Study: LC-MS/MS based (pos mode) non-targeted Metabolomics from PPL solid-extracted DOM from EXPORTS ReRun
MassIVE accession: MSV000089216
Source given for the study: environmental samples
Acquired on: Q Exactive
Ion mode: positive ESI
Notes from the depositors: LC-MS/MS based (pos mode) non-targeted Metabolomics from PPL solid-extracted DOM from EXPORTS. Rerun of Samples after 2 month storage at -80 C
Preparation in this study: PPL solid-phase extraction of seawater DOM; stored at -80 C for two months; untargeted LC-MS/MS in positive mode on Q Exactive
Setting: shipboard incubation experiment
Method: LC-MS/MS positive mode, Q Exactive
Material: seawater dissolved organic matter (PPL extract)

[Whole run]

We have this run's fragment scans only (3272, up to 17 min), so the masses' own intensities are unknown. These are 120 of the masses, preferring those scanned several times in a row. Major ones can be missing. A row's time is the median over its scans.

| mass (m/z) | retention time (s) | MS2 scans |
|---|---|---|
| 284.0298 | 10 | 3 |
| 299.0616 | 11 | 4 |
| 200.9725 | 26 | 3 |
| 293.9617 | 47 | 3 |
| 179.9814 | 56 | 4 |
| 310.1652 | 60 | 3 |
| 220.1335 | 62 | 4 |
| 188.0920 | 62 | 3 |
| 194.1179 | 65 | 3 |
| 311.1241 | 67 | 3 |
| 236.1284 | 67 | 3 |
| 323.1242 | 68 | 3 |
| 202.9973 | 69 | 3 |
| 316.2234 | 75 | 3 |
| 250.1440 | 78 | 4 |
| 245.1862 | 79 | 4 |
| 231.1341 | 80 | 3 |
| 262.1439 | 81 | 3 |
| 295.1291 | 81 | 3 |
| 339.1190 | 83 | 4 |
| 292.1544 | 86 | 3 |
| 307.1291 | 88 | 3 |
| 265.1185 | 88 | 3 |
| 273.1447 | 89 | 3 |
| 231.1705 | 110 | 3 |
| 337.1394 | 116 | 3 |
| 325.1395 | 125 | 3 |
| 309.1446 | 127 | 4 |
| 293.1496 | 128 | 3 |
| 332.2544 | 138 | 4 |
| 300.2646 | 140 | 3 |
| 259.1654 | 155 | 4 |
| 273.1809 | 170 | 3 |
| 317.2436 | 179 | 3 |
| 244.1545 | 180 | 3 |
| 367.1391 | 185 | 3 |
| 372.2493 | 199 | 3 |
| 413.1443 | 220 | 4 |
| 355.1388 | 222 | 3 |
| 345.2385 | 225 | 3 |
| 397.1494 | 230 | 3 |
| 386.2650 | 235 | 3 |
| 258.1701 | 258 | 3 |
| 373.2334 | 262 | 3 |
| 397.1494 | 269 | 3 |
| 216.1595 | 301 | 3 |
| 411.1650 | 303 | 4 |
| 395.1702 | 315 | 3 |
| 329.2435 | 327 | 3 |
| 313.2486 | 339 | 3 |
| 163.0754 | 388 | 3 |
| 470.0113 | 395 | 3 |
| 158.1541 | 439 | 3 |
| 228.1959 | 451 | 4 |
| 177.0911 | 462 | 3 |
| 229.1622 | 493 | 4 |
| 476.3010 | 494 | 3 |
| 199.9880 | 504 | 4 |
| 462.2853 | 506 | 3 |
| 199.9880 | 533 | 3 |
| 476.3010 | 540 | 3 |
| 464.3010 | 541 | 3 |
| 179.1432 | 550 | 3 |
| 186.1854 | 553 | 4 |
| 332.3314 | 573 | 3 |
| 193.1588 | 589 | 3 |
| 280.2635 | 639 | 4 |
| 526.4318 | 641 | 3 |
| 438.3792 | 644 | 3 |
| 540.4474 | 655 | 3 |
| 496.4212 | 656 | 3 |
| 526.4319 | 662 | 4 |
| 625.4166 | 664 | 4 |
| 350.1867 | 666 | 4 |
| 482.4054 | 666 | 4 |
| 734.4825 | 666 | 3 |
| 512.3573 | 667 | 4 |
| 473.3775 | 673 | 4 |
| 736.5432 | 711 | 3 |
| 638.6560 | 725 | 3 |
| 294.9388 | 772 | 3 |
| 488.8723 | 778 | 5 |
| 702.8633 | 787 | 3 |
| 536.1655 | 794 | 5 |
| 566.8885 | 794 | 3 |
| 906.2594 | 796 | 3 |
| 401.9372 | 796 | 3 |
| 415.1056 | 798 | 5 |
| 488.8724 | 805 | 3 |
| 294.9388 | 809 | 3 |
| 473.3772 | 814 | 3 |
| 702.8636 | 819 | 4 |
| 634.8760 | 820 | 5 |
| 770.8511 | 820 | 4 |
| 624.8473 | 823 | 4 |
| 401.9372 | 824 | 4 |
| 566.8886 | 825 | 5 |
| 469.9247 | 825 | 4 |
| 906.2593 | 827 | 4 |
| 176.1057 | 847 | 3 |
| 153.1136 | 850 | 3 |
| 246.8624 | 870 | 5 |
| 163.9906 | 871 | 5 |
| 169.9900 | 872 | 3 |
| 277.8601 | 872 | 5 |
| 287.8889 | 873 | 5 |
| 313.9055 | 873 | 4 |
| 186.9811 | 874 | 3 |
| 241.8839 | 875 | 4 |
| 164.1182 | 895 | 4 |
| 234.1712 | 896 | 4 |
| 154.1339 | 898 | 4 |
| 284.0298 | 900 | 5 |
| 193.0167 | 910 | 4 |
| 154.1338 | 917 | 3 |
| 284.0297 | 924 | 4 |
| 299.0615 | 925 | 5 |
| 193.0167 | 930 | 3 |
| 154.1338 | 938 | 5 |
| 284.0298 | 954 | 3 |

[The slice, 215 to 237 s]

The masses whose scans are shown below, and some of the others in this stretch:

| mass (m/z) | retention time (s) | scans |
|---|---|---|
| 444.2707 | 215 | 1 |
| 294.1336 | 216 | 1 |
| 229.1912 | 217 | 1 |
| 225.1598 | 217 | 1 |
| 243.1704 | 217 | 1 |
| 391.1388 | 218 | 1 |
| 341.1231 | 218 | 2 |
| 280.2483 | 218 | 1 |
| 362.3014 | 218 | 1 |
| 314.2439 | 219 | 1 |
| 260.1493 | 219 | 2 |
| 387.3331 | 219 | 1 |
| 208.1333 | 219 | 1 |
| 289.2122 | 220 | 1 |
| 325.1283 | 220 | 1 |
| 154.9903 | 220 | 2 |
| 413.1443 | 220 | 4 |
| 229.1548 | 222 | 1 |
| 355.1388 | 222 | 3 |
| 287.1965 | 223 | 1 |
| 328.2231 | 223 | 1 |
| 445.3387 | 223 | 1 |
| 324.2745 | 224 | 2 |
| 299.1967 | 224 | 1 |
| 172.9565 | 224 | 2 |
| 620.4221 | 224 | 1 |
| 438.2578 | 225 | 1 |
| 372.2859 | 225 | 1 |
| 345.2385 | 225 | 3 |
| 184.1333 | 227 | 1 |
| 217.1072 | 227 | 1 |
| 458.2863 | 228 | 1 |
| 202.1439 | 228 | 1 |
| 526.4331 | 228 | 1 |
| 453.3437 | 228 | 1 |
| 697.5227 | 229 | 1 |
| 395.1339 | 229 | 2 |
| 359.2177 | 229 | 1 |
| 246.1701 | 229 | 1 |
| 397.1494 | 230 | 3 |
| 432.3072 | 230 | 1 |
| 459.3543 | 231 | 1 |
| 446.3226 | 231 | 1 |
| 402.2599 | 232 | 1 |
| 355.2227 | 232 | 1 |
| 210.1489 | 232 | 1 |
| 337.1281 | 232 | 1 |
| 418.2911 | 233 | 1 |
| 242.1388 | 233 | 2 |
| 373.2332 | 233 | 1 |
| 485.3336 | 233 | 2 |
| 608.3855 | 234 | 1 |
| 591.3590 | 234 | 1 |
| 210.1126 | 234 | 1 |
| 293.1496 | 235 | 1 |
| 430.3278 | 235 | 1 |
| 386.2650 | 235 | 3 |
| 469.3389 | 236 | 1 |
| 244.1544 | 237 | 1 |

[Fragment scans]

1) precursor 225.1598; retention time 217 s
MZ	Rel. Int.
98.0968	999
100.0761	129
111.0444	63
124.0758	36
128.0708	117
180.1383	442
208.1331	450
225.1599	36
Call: [M+H]+ of C12H20N2O2; best candidate, uncertain: N',N'-bis(prop-2-enyl)hexanediamide, C=CCN(CC=C)C(=O)CCCCC(N)=O.
Structure candidates for C12H20N2O2 [M+H]+, most likely first: N',N'-bis(prop-2-enyl)hexanediamide, C=CCN(CC=C)C(=O)CCCCC(N)=O: 0.59 | 6-(7-azabicyclo[4.1.0]heptan-7-yl)-6-oxohexanamide, NC(=O)CCCCC(=O)N1C2CCCCC21: 0.04 | none of these: 0.37
Peaks: 98.0968 = C6H12N+ | 100.0761 = C5H10NO+ | 111.0444 = C6H7O2+ | 128.0708 = C6H10NO2+ | 180.1383 = C11H18NO+ | 208.1331 = C12H18NO2+ | 225.1599 = C12H21N2O2+ (precursor)

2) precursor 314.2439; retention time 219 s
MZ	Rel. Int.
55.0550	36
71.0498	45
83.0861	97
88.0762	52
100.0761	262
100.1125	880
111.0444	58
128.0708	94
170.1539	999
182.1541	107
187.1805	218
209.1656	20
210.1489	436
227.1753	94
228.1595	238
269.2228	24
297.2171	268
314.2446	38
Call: Likely formula C16H31N3O3 ([M+H]+, ion C16H32N3O3+). Class: Fatty Acyls.
Peaks: 71.0498 = C4H7O+ | 83.0861 = C6H11+ | 88.0762 = C4H10NO+ | 100.0761 = C5H10NO+ | 100.1125 = C6H14N+ | 111.0444 = C6H7O2+ | 128.0708 = C6H10NO2+ | 170.1539 = C10H20NO+ | 182.1541 = C11H20NO+ | 187.1805 = C10H23N2O+ | 210.1489 = C12H20NO2+ | 227.1753 = C12H23N2O2+ | 228.1595 = C12H22NO3+ | 314.2446 = C16H32N3O3+ (precursor)

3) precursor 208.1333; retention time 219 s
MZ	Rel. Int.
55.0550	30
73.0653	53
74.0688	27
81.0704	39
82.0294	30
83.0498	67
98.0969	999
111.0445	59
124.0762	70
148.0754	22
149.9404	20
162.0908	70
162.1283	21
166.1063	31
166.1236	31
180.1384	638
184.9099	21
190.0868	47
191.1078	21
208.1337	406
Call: Comes out with scan 1, and together they fit one molecule, C12H20N2O2, as [M+H]+ there and [M+H-NH3]+ here. The ion is then C12H18NO2+.
Peaks: 73.0653 = C4H9O+ | 83.0498 = C5H7O+ | 98.0969 = C6H12N+ | 111.0445 = C6H7O2+ | 124.0762 = C7H10NO+ | 180.1384 = C11H18NO+ | 208.1337 = C12H18NO2+ (precursor)

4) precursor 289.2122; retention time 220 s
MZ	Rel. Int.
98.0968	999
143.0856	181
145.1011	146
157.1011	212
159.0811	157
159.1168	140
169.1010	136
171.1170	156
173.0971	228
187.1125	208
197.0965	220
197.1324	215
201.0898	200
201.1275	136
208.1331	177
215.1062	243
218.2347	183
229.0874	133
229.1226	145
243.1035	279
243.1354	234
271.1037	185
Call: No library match. Formula: undetermined. Fragments with one fitting formula: 98.0968 C6H12N+.

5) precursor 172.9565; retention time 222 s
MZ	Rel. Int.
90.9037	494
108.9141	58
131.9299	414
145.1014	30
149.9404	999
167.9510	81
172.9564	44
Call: Likely inorganic or metal-containing ion.

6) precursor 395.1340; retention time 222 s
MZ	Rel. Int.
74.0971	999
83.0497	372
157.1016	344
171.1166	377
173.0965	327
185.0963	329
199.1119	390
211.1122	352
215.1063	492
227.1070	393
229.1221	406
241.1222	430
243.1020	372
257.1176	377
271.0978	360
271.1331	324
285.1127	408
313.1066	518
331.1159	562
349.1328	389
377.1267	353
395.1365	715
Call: Likely formula C19H22O9 ([M+H]+, ion C19H23O9+).
Peaks: 83.0497 = C5H7O+ | 157.1016 = C12H13+ | 171.1166 = C13H15+ | 173.0965 = C12H13O+ | 185.0963 = C13H13O+ | 199.1119 = C14H15O+ | 211.1122 = C15H15O+ | 215.1063 = C14H15O2+ | 227.1070 = C15H15O2+ | 229.1221 = C15H17O2+ | 241.1222 = C16H17O2+ | 243.1020 = C15H15O3+ | 257.1176 = C16H17O3+ | 271.0978 = C16H15O4+ | 271.1331 = C17H19O3+ | 285.1127 = C17H17O4+ | 395.1365 = C19H23O9+ (precursor)

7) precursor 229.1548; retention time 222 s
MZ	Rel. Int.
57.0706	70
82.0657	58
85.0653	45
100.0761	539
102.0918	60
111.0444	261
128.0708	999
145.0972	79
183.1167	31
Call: Likely formula C11H20N2O3 ([M+H]+, ion C11H21N2O3+).
Peaks: 57.0706 = C4H9+ | 82.0657 = C5H8N+ | 85.0653 = C5H9O+ | 100.0761 = C5H10NO+ | 102.0918 = C5H12NO+ | 111.0444 = C6H7O2+ | 128.0708 = C6H10NO2+ | 145.0972 = C6H13N2O2+

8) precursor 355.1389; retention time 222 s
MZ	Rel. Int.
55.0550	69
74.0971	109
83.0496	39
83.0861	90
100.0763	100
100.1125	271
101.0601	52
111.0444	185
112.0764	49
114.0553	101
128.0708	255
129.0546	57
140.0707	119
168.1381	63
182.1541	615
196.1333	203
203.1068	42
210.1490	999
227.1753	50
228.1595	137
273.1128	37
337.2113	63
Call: Best ion formula, uncertain: C17H23O8+. A better scan would help confirm this. Some main peaks are unassigned, so the spectrum may be mixed.

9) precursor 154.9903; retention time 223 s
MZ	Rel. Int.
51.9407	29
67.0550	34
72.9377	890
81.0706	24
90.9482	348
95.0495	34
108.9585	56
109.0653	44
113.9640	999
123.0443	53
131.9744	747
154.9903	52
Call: Likely inorganic or metal-containing ion.

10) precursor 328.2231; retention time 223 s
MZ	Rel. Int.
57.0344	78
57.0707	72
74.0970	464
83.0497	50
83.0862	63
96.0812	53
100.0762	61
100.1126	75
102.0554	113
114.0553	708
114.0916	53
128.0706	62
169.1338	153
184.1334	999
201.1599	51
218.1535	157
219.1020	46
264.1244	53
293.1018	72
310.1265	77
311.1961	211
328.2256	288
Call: Best ion formula, uncertain: C16H30N3O4+.
Peaks: 57.0344 = C3H5O+ | 57.0707 = C4H9+ | 74.0970 = C4H12N+ | 83.0497 = C5H7O+ | 83.0862 = C6H11+ | 96.0812 = C6H10N+ | 100.0762 = C5H10NO+ | 100.1126 = C6H14N+ | 102.0554 = C4H8NO2+ | 114.0553 = C5H8NO2+ | 114.0916 = C6H12NO+ | 128.0706 = C6H10NO2+ | 169.1338 = C9H17N2O+ | 184.1334 = C10H18NO2+ | 201.1599 = C10H21N2O2+ | 328.2256 = C16H30N3O4+ (precursor)

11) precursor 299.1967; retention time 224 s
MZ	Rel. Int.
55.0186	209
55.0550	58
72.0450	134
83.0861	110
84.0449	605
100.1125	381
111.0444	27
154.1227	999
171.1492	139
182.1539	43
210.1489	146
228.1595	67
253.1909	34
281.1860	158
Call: Likely formula C15H26N2O4 ([M+H]+, ion C15H27N2O4+).
Peaks: 55.0186 = C3H3O+ | 55.0550 = C4H7+ | 72.0450 = C3H6NO+ | 83.0861 = C6H11+ | 84.0449 = C4H6NO+ | 100.1125 = C6H14N+ | 154.1227 = C9H16NO+ | 171.1492 = C9H19N2O+ | 182.1539 = C11H20NO+ | 210.1489 = C12H20NO2+ | 228.1595 = C12H22NO3+ | 281.1860 = C15H25N2O3+

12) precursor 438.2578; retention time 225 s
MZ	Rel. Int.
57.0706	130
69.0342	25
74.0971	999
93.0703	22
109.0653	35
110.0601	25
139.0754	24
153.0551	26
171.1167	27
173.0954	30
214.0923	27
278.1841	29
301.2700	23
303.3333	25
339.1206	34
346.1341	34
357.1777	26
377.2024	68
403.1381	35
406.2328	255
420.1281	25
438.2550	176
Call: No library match. Formula: undetermined. Losses from the precursor: CH4O to 406.2328. Fragments with one fitting formula: 74.0971 C4H12N+.

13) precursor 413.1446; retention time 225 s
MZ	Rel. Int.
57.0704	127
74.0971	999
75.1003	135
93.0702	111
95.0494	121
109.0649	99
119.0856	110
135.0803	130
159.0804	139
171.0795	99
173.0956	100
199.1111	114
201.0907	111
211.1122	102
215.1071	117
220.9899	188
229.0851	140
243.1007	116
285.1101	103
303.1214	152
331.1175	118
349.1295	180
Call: The ion is C19H25O10+. A better scan would help confirm this.

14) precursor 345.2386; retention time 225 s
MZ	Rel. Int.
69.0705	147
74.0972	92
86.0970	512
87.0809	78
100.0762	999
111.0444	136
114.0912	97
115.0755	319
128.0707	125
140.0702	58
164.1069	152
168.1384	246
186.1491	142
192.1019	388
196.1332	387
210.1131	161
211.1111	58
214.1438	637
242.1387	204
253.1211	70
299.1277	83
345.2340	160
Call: Likely formula C17H32N2O5 ([M+H]+, ion C17H33N2O5+).
Peaks: 69.0705 = C5H9+ | 74.0972 = C4H12N+ | 86.0970 = C5H12N+ | 87.0809 = C5H11O+ | 100.0762 = C5H10NO+ | 111.0444 = C6H7O2+ | 114.0912 = C6H12NO+ | 115.0755 = C6H11O2+ | 128.0707 = C6H10NO2+ | 140.0702 = C7H10NO2+ | 164.1069 = C10H14NO+ | 168.1384 = C10H18NO+ | 186.1491 = C10H20NO2+ | 196.1332 = C11H18NO2+ | 214.1438 = C11H20NO3+ | 242.1387 = C12H20NO4+

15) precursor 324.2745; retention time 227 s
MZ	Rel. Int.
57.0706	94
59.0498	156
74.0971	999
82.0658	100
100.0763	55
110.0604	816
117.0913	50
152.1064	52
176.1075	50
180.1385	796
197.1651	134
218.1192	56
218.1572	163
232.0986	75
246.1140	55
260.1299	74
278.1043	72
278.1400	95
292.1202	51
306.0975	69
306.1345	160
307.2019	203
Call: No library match. Formula: undetermined. Fragments with one fitting formula: 117.0913 C6H13O2+, 110.0604 C6H8NO+, 100.0763 C5H10NO+, 82.0658 C5H8N+, 74.0971 C4H12N+, 59.0498 C3H7O+.

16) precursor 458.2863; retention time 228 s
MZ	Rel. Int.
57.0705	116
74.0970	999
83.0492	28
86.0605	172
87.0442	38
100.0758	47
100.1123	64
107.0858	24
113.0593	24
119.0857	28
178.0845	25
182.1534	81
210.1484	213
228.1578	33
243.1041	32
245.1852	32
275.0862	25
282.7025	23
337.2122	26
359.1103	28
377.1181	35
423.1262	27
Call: Likely formula C22H39N3O7 ([M+H]+, ion C22H40N3O7+). A better scan would help confirm this.
Peaks: 57.0705 = C4H9+ | 74.0970 = C4H12N+ | 86.0605 = C4H8NO+ | 100.0758 = C5H10NO+ | 100.1123 = C6H14N+

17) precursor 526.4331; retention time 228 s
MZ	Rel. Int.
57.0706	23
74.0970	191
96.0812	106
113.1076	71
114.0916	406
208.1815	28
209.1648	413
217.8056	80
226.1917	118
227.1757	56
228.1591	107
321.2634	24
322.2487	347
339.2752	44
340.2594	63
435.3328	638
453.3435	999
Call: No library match. Formula: undetermined. Fragments with one fitting formula: 114.0916 C6H12NO+, 113.1076 C6H13N2+, 96.0812 C6H10N+, 74.0970 C4H12N+.

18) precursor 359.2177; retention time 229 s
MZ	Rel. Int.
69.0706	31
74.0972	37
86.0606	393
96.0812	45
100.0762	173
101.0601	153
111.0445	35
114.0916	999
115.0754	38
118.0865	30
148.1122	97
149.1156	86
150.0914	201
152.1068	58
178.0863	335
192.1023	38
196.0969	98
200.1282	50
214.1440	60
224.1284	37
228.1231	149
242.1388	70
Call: Likely formula C17H30N2O6 ([M+H]+, ion C17H31N2O6+). Class: Carboxylic acids and derivatives.
Peaks: 86.0606 = C4H8NO+ | 96.0812 = C6H10N+ | 100.0762 = C5H10NO+ | 101.0601 = C5H9O2+ | 114.0916 = C6H12NO+ | 148.1122 = C10H14N+ | 150.0914 = C9H12NO+ | 152.1068 = C9H14NO+ | 178.0863 = C10H12NO2+ | 196.0969 = C10H14NO3+ | 200.1282 = C10H18NO3+ | 214.1440 = C11H20NO3+ | 228.1231 = C11H18NO4+ | 242.1388 = C12H20NO4+

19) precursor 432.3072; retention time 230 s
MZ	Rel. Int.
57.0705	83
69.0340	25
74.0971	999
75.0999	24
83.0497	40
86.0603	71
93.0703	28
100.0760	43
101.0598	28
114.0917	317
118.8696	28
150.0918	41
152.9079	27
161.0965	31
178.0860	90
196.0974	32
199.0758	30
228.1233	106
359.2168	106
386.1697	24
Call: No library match. Tentative formulas, best first: C21H42N3O6+ 0.19. Fragments with one fitting formula: 114.0917 C6H12NO+, 86.0603 C4H8NO+, 74.0971 C4H12N+, 57.0705 C4H9+.

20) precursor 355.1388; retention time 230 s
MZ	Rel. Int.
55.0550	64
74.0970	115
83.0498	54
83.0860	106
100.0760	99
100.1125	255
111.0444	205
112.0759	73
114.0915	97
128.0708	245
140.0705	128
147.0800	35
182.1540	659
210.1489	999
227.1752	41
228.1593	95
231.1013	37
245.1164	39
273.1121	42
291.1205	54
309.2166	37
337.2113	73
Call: Best ion formula, uncertain: C17H23O8+. A better scan would help confirm this. Some main peaks are unassigned, so the spectrum may be mixed.

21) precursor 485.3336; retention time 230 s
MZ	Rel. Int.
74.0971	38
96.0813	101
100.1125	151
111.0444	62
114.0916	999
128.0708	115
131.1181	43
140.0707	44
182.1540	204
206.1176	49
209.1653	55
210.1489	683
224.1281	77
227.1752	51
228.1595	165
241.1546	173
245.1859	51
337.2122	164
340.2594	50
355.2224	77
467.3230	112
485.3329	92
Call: Likely formula C24H44N4O6 ([M+H]+, ion C24H45N4O6+).
Peaks: 96.0813 = C6H10N+ | 100.1125 = C6H14N+ | 111.0444 = C6H7O2+ | 114.0916 = C6H12NO+ | 128.0708 = C6H10NO2+ | 131.1181 = C6H15N2O+ | 140.0707 = C7H10NO2+ | 182.1540 = C11H20NO+ | 206.1176 = C12H16NO2+ | 209.1653 = C12H21N2O+ | 210.1489 = C12H20NO2+ | 224.1281 = C12H18NO3+ | 227.1752 = C12H23N2O2+ | 228.1595 = C12H22NO3+ | 241.1546 = C12H21N2O3+ | 245.1859 = C12H25N2O3+ | 467.3230 = C24H43N4O5+ | 485.3329 = C24H45N4O6+ (precursor)

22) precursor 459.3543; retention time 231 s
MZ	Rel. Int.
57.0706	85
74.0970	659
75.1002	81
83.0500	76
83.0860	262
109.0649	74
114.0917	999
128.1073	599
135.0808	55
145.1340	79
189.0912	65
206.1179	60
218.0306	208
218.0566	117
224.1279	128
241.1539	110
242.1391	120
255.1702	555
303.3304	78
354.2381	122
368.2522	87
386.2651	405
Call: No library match. Tentative formulas, best first: C23H47N4O5+ 0.21. Fragments with one fitting formula: 145.1340 C7H17N2O+, 135.0808 C9H11O+, 128.1073 C7H14NO+, 114.0917 C6H12NO+, 109.0649 C7H9O+, 83.0860 C6H11+, 74.0970 C4H12N+.

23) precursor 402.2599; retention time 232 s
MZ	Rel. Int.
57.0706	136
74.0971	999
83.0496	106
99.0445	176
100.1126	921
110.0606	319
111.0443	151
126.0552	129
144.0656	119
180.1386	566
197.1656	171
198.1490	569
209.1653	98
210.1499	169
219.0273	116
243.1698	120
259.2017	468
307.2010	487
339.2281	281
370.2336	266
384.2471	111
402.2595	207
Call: Best ion formula, uncertain: C19H36N3O6+.
Peaks: 57.0706 = C4H9+ | 74.0971 = C4H12N+ | 83.0496 = C5H7O+ | 99.0445 = C5H7O2+ | 100.1126 = C6H14N+ | 110.0606 = C6H8NO+ | 111.0443 = C6H7O2+ | 126.0552 = C6H8NO2+ | 144.0656 = C6H10NO3+ | 180.1386 = C11H18NO+ | 197.1656 = C11H21N2O+ | 198.1490 = C11H20NO2+ | 209.1653 = C12H21N2O+ | 210.1499 = C12H20NO2+ | 259.2017 = C13H27N2O3+ | 339.2281 = C18H31N2O4+ | 402.2595 = C19H36N3O6+ (precursor)

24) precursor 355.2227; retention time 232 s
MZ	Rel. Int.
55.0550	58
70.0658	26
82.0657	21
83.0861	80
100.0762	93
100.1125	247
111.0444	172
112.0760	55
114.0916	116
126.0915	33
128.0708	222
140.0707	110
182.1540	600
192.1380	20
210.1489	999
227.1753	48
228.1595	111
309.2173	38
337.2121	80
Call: The ion is C18H31N2O5+.
Structure candidates, most likely first: O=C(O)CCCCC(=O)NCCCCCCNC(=O)CCCCC(=O)O as [M+H-H2O]+: 0.16 | O=C1CCCCC(=O)OC(=O)CCCCC(=O)NCCCCCCN1 as [M+H]+ (in silico): 0.05 | none of these: 0.79
Peaks: 55.0550 = C4H7+ | 83.0861 = C6H11+ | 100.0762 = C5H10NO+ | 100.1125 = C6H14N+ | 111.0444 = C6H7O2+ | 112.0760 = C6H10NO+ | 114.0916 = C6H12NO+ | 128.0708 = C6H10NO2+ | 140.0707 = C7H10NO2+ | 182.1540 = C11H20NO+ | 210.1489 = C12H20NO2+ | 227.1753 = C12H23N2O2+ | 228.1595 = C12H22NO3+

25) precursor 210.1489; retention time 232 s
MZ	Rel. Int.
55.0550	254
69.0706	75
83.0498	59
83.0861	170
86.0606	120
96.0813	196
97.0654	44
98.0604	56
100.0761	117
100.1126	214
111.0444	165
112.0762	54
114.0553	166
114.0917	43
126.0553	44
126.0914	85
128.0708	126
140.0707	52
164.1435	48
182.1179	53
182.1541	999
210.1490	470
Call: The ion is C12H20NO2+. Possibly formed in the source.
Peaks: 55.0550 = C4H7+ | 69.0706 = C5H9+ | 83.0498 = C5H7O+ | 83.0861 = C6H11+ | 86.0606 = C4H8NO+ | 96.0813 = C6H10N+ | 97.0654 = C6H9O+ | 98.0604 = C5H8NO+ | 100.0761 = C5H10NO+ | 100.1126 = C6H14N+ | 111.0444 = C6H7O2+ | 112.0762 = C6H10NO+ | 114.0553 = C5H8NO2+ | 114.0917 = C6H12NO+ | 126.0553 = C6H8NO2+ | 126.0914 = C7H12NO+ | 128.0708 = C6H10NO2+ | 140.0707 = C7H10NO2+ | 164.1435 = C11H18N+ | 182.1179 = C10H16NO2+ | 182.1541 = C11H20NO+ | 210.1490 = C12H20NO2+ (precursor)

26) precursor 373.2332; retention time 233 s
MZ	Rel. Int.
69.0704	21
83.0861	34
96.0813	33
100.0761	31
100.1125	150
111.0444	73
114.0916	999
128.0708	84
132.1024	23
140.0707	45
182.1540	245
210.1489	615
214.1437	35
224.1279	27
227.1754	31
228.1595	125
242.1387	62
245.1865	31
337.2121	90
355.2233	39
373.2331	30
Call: The ion is C18H33N2O6+. Class: Carboxylic acids and derivatives.
Peaks: 100.1125 = C6H14N+ | 111.0444 = C6H7O2+ | 114.0916 = C6H12NO+ | 128.0708 = C6H10NO2+ | 140.0707 = C7H10NO2+ | 182.1540 = C11H20NO+ | 210.1489 = C12H20NO2+ | 228.1595 = C12H22NO3+ | 242.1387 = C12H20NO4+ | 373.2331 = C18H33N2O6+ (precursor)

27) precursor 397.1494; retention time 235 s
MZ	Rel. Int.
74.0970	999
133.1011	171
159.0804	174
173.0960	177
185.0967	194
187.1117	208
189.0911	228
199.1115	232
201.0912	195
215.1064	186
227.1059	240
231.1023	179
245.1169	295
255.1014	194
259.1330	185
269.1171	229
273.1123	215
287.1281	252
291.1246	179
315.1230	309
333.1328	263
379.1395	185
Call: Likely formula C19H24O9 ([M+H]+, ion C19H25O9+).
Peaks: 133.1011 = C10H13+ | 159.0804 = C11H11O+ | 173.0960 = C12H13O+ | 185.0967 = C13H13O+ | 187.1117 = C13H15O+ | 189.0911 = C12H13O2+ | 199.1115 = C14H15O+ | 201.0912 = C13H13O2+ | 215.1064 = C14H15O2+ | 231.1023 = C14H15O3+ | 255.1014 = C16H15O3+ | 259.1330 = C16H19O3+ | 269.1171 = C17H17O3+ | 273.1123 = C16H17O4+ | 287.1281 = C17H19O4+ | 315.1230 = C18H19O5+ | 379.1395 = C19H23O8+

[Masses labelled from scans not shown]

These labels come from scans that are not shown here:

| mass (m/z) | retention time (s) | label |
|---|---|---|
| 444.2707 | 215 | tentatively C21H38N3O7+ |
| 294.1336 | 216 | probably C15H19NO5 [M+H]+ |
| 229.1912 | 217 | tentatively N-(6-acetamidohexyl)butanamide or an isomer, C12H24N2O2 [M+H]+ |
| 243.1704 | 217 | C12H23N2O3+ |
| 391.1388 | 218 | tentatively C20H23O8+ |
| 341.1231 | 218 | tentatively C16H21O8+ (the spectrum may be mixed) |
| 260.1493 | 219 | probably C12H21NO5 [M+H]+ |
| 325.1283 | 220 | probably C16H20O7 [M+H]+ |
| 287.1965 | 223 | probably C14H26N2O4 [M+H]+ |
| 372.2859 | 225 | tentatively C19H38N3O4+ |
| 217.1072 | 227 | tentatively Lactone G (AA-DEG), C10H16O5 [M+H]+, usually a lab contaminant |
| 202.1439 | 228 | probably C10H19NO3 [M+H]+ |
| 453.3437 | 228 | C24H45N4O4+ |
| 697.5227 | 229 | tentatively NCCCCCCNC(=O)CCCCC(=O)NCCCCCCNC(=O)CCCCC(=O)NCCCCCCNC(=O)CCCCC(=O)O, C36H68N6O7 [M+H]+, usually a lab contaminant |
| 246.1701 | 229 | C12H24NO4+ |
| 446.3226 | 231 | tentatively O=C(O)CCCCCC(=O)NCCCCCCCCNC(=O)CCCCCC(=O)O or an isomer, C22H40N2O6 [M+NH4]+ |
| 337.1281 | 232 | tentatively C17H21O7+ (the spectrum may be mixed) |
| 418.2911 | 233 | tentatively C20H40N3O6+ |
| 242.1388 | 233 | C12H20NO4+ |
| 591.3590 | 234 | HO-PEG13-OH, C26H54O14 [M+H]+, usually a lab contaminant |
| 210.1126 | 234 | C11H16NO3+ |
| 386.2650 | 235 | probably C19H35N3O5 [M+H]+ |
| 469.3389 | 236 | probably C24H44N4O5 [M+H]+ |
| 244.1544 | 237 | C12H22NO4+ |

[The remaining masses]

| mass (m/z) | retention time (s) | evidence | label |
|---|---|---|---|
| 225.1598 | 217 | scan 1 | tentatively N',N'-bis(prop-2-enyl)hexanediamide, C12H20N2O2 [M+H]+ |
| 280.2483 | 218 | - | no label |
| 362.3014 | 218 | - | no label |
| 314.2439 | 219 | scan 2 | probably C16H31N3O3 [M+H]+ |
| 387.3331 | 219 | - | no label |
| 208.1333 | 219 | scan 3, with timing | probably [M+H-NH3]+ of the molecule that gives 225.1598 (tentatively N',N'-bis(prop-2-enyl)hexanediamide) |
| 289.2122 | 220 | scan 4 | no label |
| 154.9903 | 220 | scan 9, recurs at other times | probably an inorganic or metal-containing ion (perhaps background, or a peak's tail) |
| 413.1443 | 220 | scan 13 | probably C19H25O10+ |
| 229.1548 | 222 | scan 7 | probably C11H20N2O3 [M+H]+ |
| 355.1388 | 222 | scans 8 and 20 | tentatively C17H23O8+ (the spectrum may be mixed) |
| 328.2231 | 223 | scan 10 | tentatively C16H30N3O4+ |
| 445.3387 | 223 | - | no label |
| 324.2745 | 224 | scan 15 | no label |
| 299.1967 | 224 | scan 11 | probably C15H26N2O4 [M+H]+ |
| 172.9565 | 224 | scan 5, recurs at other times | probably an inorganic or metal-containing ion (perhaps background, or a peak's tail) |
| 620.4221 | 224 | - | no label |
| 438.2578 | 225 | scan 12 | no label |
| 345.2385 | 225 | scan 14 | probably C17H32N2O5 [M+H]+ |
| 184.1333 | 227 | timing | probably [M+H-H2O]+ of the molecule that gives 202.1439 (C10H19NO3) |
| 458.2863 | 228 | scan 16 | probably C22H39N3O7 [M+H]+ |
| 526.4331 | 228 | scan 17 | no label |
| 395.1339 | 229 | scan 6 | probably C19H22O9 [M+H]+ |
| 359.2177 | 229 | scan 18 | probably C17H30N2O6 [M+H]+ |
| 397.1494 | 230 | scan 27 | probably C19H24O9 [M+H]+ |
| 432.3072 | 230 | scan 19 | no label |
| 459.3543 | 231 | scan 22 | no label |
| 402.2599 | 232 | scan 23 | tentatively C19H36N3O6+ |
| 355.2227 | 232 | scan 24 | C18H31N2O5+ |
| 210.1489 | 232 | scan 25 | C12H20NO2+ |
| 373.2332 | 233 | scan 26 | C18H33N2O6+ |
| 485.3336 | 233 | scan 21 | probably C24H44N4O6 [M+H]+ |
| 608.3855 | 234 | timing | probably [M+NH4]+ of the molecule that gives 591.3590 (HO-PEG13-OH), usually a lab contaminant |
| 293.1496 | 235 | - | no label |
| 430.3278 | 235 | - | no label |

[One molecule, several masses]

- At 217 s, 2 masses probably come from one molecule, tentatively N',N'-bis(prop-2-enyl)hexanediamide (C12H20N2O2): 225.1598 [M+H]+ and 208.1333 [M+H-NH3]+.
- At 228 s, 2 masses probably come from one molecule, C10H19NO3: 202.1439 [M+H]+ and 184.1333 [M+H-H2O]+.
- At 234 s, 2 masses probably come from one molecule, HO-PEG13-OH (C26H54O14), usually a lab contaminant: 591.3590 [M+H]+ and 608.3855 [M+NH4]+.